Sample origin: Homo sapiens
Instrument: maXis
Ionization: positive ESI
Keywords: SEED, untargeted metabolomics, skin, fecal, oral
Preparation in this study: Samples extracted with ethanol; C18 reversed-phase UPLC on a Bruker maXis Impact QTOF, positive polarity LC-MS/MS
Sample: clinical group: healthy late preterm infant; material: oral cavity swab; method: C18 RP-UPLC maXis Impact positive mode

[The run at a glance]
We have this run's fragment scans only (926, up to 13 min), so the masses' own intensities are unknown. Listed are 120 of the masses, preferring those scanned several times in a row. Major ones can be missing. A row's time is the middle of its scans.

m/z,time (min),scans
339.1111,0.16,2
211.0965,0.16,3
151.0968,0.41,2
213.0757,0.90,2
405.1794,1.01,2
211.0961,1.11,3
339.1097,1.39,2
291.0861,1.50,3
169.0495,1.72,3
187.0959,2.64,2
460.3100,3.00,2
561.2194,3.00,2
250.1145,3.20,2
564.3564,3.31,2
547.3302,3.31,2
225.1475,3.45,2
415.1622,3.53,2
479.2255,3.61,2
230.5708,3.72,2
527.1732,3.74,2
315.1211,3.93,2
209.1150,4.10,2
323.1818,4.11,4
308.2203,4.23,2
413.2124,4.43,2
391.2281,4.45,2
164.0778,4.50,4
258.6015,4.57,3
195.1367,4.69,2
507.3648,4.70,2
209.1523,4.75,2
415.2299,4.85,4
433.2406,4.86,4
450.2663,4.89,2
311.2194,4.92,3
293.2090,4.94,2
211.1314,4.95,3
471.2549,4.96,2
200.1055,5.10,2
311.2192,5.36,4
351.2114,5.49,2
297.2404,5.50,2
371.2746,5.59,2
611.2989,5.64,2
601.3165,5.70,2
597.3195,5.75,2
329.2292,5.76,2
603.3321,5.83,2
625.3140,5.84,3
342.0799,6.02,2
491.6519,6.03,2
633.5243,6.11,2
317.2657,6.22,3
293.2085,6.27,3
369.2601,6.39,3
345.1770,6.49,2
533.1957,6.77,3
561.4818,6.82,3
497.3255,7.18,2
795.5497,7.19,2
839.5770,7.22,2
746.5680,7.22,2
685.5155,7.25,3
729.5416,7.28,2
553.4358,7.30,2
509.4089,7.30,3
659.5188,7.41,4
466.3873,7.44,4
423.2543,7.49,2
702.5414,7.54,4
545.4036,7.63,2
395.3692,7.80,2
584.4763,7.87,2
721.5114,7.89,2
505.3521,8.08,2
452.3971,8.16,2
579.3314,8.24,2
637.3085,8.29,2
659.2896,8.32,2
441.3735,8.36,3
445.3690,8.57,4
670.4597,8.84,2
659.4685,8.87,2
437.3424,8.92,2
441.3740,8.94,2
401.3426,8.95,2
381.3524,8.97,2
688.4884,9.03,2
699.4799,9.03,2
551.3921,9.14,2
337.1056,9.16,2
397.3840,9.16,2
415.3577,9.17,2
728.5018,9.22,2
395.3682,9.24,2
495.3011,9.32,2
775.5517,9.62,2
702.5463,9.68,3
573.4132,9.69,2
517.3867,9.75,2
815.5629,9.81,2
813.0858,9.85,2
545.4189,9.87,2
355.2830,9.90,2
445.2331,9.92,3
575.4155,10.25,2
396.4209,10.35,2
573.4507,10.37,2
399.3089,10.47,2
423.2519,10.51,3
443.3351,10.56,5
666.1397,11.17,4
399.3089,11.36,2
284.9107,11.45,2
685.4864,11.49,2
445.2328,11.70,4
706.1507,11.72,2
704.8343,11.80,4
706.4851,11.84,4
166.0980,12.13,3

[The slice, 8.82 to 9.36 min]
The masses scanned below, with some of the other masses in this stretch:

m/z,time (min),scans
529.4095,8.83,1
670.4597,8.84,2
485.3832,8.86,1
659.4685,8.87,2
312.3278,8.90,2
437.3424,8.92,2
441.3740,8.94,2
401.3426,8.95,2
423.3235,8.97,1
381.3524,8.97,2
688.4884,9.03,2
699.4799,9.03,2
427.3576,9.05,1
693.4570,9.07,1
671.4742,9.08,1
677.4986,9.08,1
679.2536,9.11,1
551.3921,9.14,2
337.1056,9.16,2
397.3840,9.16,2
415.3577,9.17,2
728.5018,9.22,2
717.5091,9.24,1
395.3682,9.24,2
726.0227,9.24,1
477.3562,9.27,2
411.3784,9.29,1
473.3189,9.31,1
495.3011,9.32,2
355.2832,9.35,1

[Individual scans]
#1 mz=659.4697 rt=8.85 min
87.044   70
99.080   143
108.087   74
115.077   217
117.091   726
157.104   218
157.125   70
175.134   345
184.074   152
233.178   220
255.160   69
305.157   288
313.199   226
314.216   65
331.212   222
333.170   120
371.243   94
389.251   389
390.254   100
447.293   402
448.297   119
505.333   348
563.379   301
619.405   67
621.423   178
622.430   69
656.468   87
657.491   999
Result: By mass alone: 115.077 C6H11O2+, 87.044 C4H7O2+. No formula scored well. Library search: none.

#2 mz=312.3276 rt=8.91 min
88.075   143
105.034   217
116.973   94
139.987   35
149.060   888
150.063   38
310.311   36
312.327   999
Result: Ion formula C20H42NO+; adduct and structure open. A better scan would help confirm this.

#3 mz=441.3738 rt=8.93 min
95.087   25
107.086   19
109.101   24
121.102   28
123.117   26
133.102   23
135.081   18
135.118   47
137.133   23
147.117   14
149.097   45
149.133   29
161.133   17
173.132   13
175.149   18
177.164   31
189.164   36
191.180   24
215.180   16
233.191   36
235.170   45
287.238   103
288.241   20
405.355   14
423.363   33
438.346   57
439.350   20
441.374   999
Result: Best ion formula, uncertain: C30H49O2+. A better scan would help confirm this.
Candidates for C30H48O2 [M+H]+, with the chance of each: 11-oxo-alpha-amyrin, CC1CCC2(C)CCC3(C)C(=CC(=O)C4C5(C)CCC(O)C(C)(C)C5CCC43C)C2C1C (0.11) | 11-oxo-beta-amyrin, CC1(C)CCC2(C)CCC3(C)C(=CC(=O)C4C5(C)CCC(O)C(C)(C)C5CCC43C)C2C1 (0.09) | not listed (0.80)
Assigned peaks: 441.374 = C30H49O2+ (precursor) | 423.363 = C30H47O+ (H2O lost) | 405.355 = C30H45+ (2 H2O lost) | 287.238 = C20H31O+ | 235.170 = C15H23O2+ | 233.191 = C16H25O+ | 215.180 = C16H23+ | 191.180 = C14H23+ | 189.164 = C14H21+ | 177.164 = C13H21+ | 175.149 = C13H19+ | 173.132 = C13H17+ | 161.133 = C12H17+ | 149.133 = C11H17+ | 149.097 = C10H13O+ | 147.117 = C11H15+ | 137.133 = C10H17+ | 135.118 = C10H15+ | 135.081 = C9H11O+ | 133.102 = C10H13+ | 123.117 = C9H15+ | 121.102 = C9H13+ | 109.101 = C8H13+ | 107.086 = C8H11+ | 95.087 = C7H11+

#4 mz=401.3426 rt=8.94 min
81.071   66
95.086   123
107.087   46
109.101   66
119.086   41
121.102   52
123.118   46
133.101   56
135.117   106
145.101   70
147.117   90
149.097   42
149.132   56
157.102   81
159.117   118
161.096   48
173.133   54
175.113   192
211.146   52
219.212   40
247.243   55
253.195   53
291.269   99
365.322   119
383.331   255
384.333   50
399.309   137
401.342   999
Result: Likely 7-Oxocholesterol, CC(C)CCCC(C)C1CCC2C3C(=O)C=C4CC(O)CCC4(C)C3CCC12C or a close isomer (C27H44O2, [M+H]+). Likely class: Steroids and steroid derivatives. A better scan would help confirm this.
Candidates for C27H44O2 [M+H]+, with the chance of each: 7-Oxocholesterol, CC(C)CCCC(C)C1CCC2C3C(=O)C=C4CC(O)CCC4(C)C3CCC12C (0.43) | CC(C)CCCC(C)C1CCC2C3CCC45OC4C(=O)CCC5(C)C3CCC12C (0.05) | Colestolone, CC(C)CCCC(C)C1CC(=O)C2=C3CCC4CC(O)CCC4(C)C3CCC21C (0.05) | CC(C)CCCC(C)C1CCC2C3C(=O)C=C4CCCC(O)C4(C)C3CCC12C (0.05) | not listed (0.42)
Assigned peaks: 401.342 = C27H45O2+ (precursor) | 383.331 = C27H43O+ (H2O lost) | 365.322 = C27H41+ (2 H2O lost) | 291.269 = C20H35O+ | 247.243 = C18H31+ | 219.212 = C16H27+ | 211.146 = C16H19+ | 175.113 = C12H15O+ | 173.133 = C13H17+ | 161.096 = C11H13O+ | 159.117 = C12H15+ | 157.102 = C12H13+ | 149.132 = C11H17+ | 149.097 = C10H13O+ | 147.117 = C11H15+ | 145.101 = C11H13+ | 135.117 = C10H15+ | 133.101 = C10H13+ | 123.118 = C9H15+ | 121.102 = C9H13+ | 119.086 = C9H11+ | 109.101 = C8H13+ | 107.087 = C8H11+ | 95.086 = C7H11+ | 81.071 = C6H9+

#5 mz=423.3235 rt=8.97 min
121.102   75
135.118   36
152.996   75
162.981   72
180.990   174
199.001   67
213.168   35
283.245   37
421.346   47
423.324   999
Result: Appears at about the same time as scan 4, and the two masses fit one molecule, C27H44O2, as [M+H]+ there and [M+Na]+ here. So this ion is probably C27H44NaO2+.

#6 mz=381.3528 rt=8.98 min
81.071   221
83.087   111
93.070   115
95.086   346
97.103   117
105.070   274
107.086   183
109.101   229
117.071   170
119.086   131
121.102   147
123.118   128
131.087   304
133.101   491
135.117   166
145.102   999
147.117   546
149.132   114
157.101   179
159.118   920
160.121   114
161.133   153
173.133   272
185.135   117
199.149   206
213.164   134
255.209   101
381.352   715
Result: Likely formula C28H48O2 ([M+H-2H2O]+, ion C28H45+).
Assigned peaks: 381.352 = C28H45+ (precursor) | 255.209 = C19H27+ | 213.164 = C16H21+ | 199.149 = C15H19+ | 173.133 = C13H17+ | 161.133 = C12H17+ | 159.118 = C12H15+ | 157.101 = C12H13+ | 149.132 = C11H17+ | 147.117 = C11H15+ | 145.102 = C11H13+ | 135.117 = C10H15+ | 133.101 = C10H13+ | 131.087 = C10H11+ | 123.118 = C9H15+ | 121.102 = C9H13+ | 119.086 = C9H11+ | 117.071 = C9H9+ | 109.101 = C8H13+ | 107.086 = C8H11+ | 105.070 = C8H9+ | 97.103 = C7H13+ | 95.086 = C7H11+ | 93.070 = C7H9+ | 83.087 = C6H11+ | 81.071 = C6H9+

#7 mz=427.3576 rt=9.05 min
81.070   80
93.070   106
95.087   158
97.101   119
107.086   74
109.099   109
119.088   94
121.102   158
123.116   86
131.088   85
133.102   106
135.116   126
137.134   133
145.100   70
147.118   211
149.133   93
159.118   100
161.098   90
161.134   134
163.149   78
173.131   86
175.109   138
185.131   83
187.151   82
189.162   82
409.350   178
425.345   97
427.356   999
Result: Best ion formula, uncertain: C29H47O2+.
Candidates for C29H46O2 [M+H]+, with the chance of each: CC(C)=CC(=O)CC(C)C1CCC2C3CC=C4C(C)(C)C(O)CCC4(C)C3CCC12C (0.14) | C=C(CCC1OC1(C)C)C1CCC2(C)C1CCC1C2CCC2C(C)(C)C(=O)CCC12C (0.08) | 7-Oxostigmasterol, CCC(C=CC(C)C1CCC2C3C(=O)C=C4CC(O)CCC4(C)C3CCC12C)C(C)C (0.06) | CC(=O)C1CCC2(C)CCC3(C)C(CCC4C5(C)CCC(=O)C(C)(C)C5CCC43C)C12 (0.04) | not listed (0.68)
Assigned peaks: 427.356 = C29H47O2+ (precursor) | 409.350 = C29H45O+ (H2O lost) | 189.162 = C14H21+ | 185.131 = C14H17+ | 175.109 = C12H15O+ | 173.131 = C13H17+ | 163.149 = C12H19+ | 159.118 = C12H15+ | 149.133 = C11H17+ | 147.118 = C11H15+ | 145.100 = C11H13+ | 137.134 = C10H17+ | 135.116 = C10H15+ | 133.102 = C10H13+ | 123.116 = C9H15+ | 121.102 = C9H13+ | 109.099 = C8H13+ | 107.086 = C8H11+ | 97.101 = C7H13+ | 93.070 = C7H9+ | 81.070 = C6H9+

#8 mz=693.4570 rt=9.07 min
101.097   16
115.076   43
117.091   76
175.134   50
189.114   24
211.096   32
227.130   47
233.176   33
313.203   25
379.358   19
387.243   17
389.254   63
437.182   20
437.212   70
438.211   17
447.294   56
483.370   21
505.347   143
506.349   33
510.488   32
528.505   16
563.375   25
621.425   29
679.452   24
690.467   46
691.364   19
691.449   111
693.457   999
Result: Best ion formula, uncertain: C37H66NaO10+.
Assigned peaks: 437.212 = C21H34NaO8+ | 437.182 = C20H30NaO9+ | 313.203 = C17H29O5+ | 233.176 = C12H25O4+ | 227.130 = C12H19O4+ | 189.114 = C9H17O4+ | 175.134 = C9H19O3+ | 117.091 = C6H13O2+ | 115.076 = C6H11O2+ | 101.097 = C6H13O+

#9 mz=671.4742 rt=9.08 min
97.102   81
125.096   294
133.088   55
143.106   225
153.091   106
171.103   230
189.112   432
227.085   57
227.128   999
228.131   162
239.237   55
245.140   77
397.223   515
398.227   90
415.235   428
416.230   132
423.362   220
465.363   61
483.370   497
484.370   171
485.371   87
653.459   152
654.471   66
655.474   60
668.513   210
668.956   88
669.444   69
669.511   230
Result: Best ion formula, uncertain: C37H67O10+.
Assigned peaks: 653.459 = C37H65O9+ (H2O lost) | 483.370 = C28H51O6+ | 415.235 = C21H35O8+ | 397.223 = C21H33O7+ | 245.140 = C12H21O5+ | 239.237 = C16H31O+ | 227.128 = C12H19O4+ | 227.085 = C18H11+ | 189.112 = C9H17O4+ | 153.091 = C9H13O2+ | 143.106 = C8H15O2+ | 125.096 = C8H13O+ | 97.102 = C7H13+

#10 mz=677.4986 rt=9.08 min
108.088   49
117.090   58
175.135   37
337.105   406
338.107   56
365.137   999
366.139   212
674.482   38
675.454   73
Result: Best ion formula, uncertain: C37H70N2NaO7+. A better scan would help confirm this.

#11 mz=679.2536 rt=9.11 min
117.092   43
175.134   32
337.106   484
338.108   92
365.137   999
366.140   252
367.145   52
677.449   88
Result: Tentative formulas, best first: C33H43O15+ 0.27; C40H39O10+ 0.08. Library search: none.

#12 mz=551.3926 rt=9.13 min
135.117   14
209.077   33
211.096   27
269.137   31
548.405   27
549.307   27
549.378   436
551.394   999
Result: Best ion formula, uncertain: C30H56NaO7+.

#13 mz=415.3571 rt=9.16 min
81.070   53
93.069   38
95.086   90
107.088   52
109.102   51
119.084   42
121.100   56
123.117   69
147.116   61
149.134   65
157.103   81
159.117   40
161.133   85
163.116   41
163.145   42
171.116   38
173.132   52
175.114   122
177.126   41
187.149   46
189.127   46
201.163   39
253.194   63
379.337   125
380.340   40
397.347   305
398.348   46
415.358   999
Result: Likely formula C28H46O2 ([M+H]+, ion C28H47O2+). A better scan would help confirm this.
Candidates for C28H46O2 [M+H]+, with the chance of each: CC(C)C(C)CCC(C)C1CCC2C3C(C=O)=C4CC(O)CCC4(C)C3CCC12C (0.07) | 7-Ketocampesterol, CC(C)C(C)CCC(C)C1CCC2C3C(=O)C=C4CC(O)CCC4(C)C3CCC12C (0.04) | CCC(CCCC1CCC2C3C(=O)C=C4CC(O)CCC4(C)C3CCC12C)C(C)C (0.03) | CC(CCCC(C)(C)C)C1CCC2C3C(=O)C=C4CC(O)CCC4(C)C3CCC12C (0.03) | not listed (0.83)
Assigned peaks: 415.358 = C28H47O2+ (precursor) | 397.347 = C28H45O+ (H2O lost) | 379.337 = C28H43+ (2 H2O lost) | 201.163 = C15H21+ | 189.127 = C13H17O+ | 187.149 = C14H19+ | 177.126 = C12H17O+ | 173.132 = C13H17+ | 171.116 = C13H15+ | 161.133 = C12H17+ | 159.117 = C12H15+ | 157.103 = C12H13+ | 147.116 = C11H15+ | 123.117 = C9H15+ | 121.100 = C9H13+ | 119.084 = C9H11+ | 109.102 = C8H13+ | 95.086 = C7H11+ | 93.069 = C7H9+ | 81.070 = C6H9+

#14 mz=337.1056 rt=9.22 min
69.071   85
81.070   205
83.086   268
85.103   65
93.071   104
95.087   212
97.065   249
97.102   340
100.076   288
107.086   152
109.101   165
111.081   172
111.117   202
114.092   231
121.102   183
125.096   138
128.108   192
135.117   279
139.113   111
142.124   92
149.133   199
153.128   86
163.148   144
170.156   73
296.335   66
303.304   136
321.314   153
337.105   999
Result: Best ion formula, uncertain: C18H18NaO5+. A better scan would help confirm this.

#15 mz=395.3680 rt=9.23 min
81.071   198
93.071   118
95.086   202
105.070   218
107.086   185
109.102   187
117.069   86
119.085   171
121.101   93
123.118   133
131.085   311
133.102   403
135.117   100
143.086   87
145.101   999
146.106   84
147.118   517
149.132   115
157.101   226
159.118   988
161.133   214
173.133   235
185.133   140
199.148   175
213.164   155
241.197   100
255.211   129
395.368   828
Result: Best ion formula, uncertain: C29H47+. Likely class: Steroids and steroid derivatives.
Candidates, with the chance of each: Ikshusterol, CCC(CCC(C)C1CCC2C3C(O)C=C4CC(O)CCC4(C)C3CCC12C)C(C)C as [M+H-2H2O]+ (0.19) | Stigmast-4-ene-3,6-diol, CCC(CCC(C)C1CCC2C3CC(O)C4=CC(O)CCC4(C)C3CCC12C)C(C)C as [M+H-2H2O]+ (0.04) | CCC(CCC(C)C1CCC2C3C=CC4=CC=CCC4(C)C3CCC12C)C(C)C as [M+H]+ (0.04) | not listed (0.73)
Assigned peaks: 395.368 = C29H47+ (precursor) | 255.211 = C19H27+ | 241.197 = C18H25+ | 213.164 = C16H21+ | 199.148 = C15H19+ | 185.133 = C14H17+ | 173.133 = C13H17+ | 161.133 = C12H17+ | 159.118 = C12H15+ | 157.101 = C12H13+ | 149.132 = C11H17+ | 147.118 = C11H15+ | 145.101 = C11H13+ | 143.086 = C11H11+ | 135.117 = C10H15+ | 133.102 = C10H13+ | 131.085 = C10H11+ | 123.118 = C9H15+ | 121.101 = C9H13+ | 119.085 = C9H11+ | 117.069 = C9H9+ | 109.102 = C8H13+ | 107.086 = C8H11+ | 105.070 = C8H9+ | 95.086 = C7H11+ | 93.071 = C7H9+ | 81.071 = C6H9+

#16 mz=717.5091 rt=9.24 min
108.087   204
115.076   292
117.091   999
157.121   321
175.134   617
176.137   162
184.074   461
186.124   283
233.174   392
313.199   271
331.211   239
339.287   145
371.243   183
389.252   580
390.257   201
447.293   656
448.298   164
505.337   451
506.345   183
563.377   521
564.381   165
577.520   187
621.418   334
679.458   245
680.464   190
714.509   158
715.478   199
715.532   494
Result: No formula scored well. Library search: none.

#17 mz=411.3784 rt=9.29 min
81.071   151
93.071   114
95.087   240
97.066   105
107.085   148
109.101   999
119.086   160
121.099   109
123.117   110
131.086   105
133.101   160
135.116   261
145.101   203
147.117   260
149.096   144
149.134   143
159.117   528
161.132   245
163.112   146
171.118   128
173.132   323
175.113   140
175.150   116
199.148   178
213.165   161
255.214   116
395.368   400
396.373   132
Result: Likely formula C26H50O3 ([M+H]+, ion C26H51O3+). A better scan would help confirm this.
Assigned peaks: 173.132 = C13H17+ | 163.112 = C11H15O+ | 161.132 = C12H17+ | 159.117 = C12H15+ | 149.096 = C10H13O+ | 147.117 = C11H15+ | 145.101 = C11H13+ | 135.116 = C10H15+ | 133.101 = C10H13+ | 131.086 = C10H11+ | 123.117 = C9H15+ | 121.099 = C9H13+ | 119.086 = C9H11+ | 109.101 = C8H13+ | 107.085 = C8H11+ | 97.066 = C6H9O+ | 95.087 = C7H11+ | 93.071 = C7H9+ | 81.071 = C6H9+

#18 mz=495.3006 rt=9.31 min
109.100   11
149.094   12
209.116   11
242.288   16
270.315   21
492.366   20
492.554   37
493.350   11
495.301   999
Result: Ion formula C29H45NaO3P+; adduct and structure open. This ion alone may not settle the call.

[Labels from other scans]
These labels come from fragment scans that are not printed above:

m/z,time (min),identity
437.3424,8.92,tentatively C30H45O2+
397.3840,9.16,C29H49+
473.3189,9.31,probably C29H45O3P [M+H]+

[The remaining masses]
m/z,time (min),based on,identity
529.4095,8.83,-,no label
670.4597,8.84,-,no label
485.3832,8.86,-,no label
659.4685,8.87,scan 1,no label
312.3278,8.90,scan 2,probably C20H42NO+
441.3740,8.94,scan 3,tentatively C30H49O2+
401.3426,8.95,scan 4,"likely 7-Oxocholesterol or an isomer, C27H44O2 [M+H]+"
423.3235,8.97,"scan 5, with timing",probably [M+Na]+ of the molecule that gives 401.3426 (likely 7-Oxocholesterol or an isomer)
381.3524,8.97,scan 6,probably C28H48O2 [M+H-2H2O]+
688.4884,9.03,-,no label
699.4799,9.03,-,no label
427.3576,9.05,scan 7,tentatively C29H47O2+
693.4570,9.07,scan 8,tentatively C37H66NaO10+
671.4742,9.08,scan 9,tentatively C37H67O10+
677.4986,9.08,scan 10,tentatively C37H70N2NaO7+
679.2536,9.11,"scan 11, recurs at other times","no label (perhaps background, or a peak's tail)"
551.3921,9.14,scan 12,tentatively C30H56NaO7+
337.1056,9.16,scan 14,tentatively C18H18NaO5+
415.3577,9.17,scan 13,probably C28H46O2 [M+H]+
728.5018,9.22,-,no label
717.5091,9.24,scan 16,no label
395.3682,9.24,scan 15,tentatively C29H47+
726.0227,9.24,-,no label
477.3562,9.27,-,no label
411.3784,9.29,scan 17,probably C26H50O3 [M+H]+
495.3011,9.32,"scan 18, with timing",probably [M+Na]+ of the molecule that gives 473.3189 (C29H45O3P)
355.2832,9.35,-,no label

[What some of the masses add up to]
- At 8.95 min, 2 masses probably come from one molecule, likely 7-Oxocholesterol or an isomer (C27H44O2): 401.3426 [M+H]+ and 423.3235 [M+Na]+.
- At 9.31 min, 2 masses probably come from one molecule, C29H45O3P: 473.3189 [M+H]+ and 495.3011 [M+Na]+.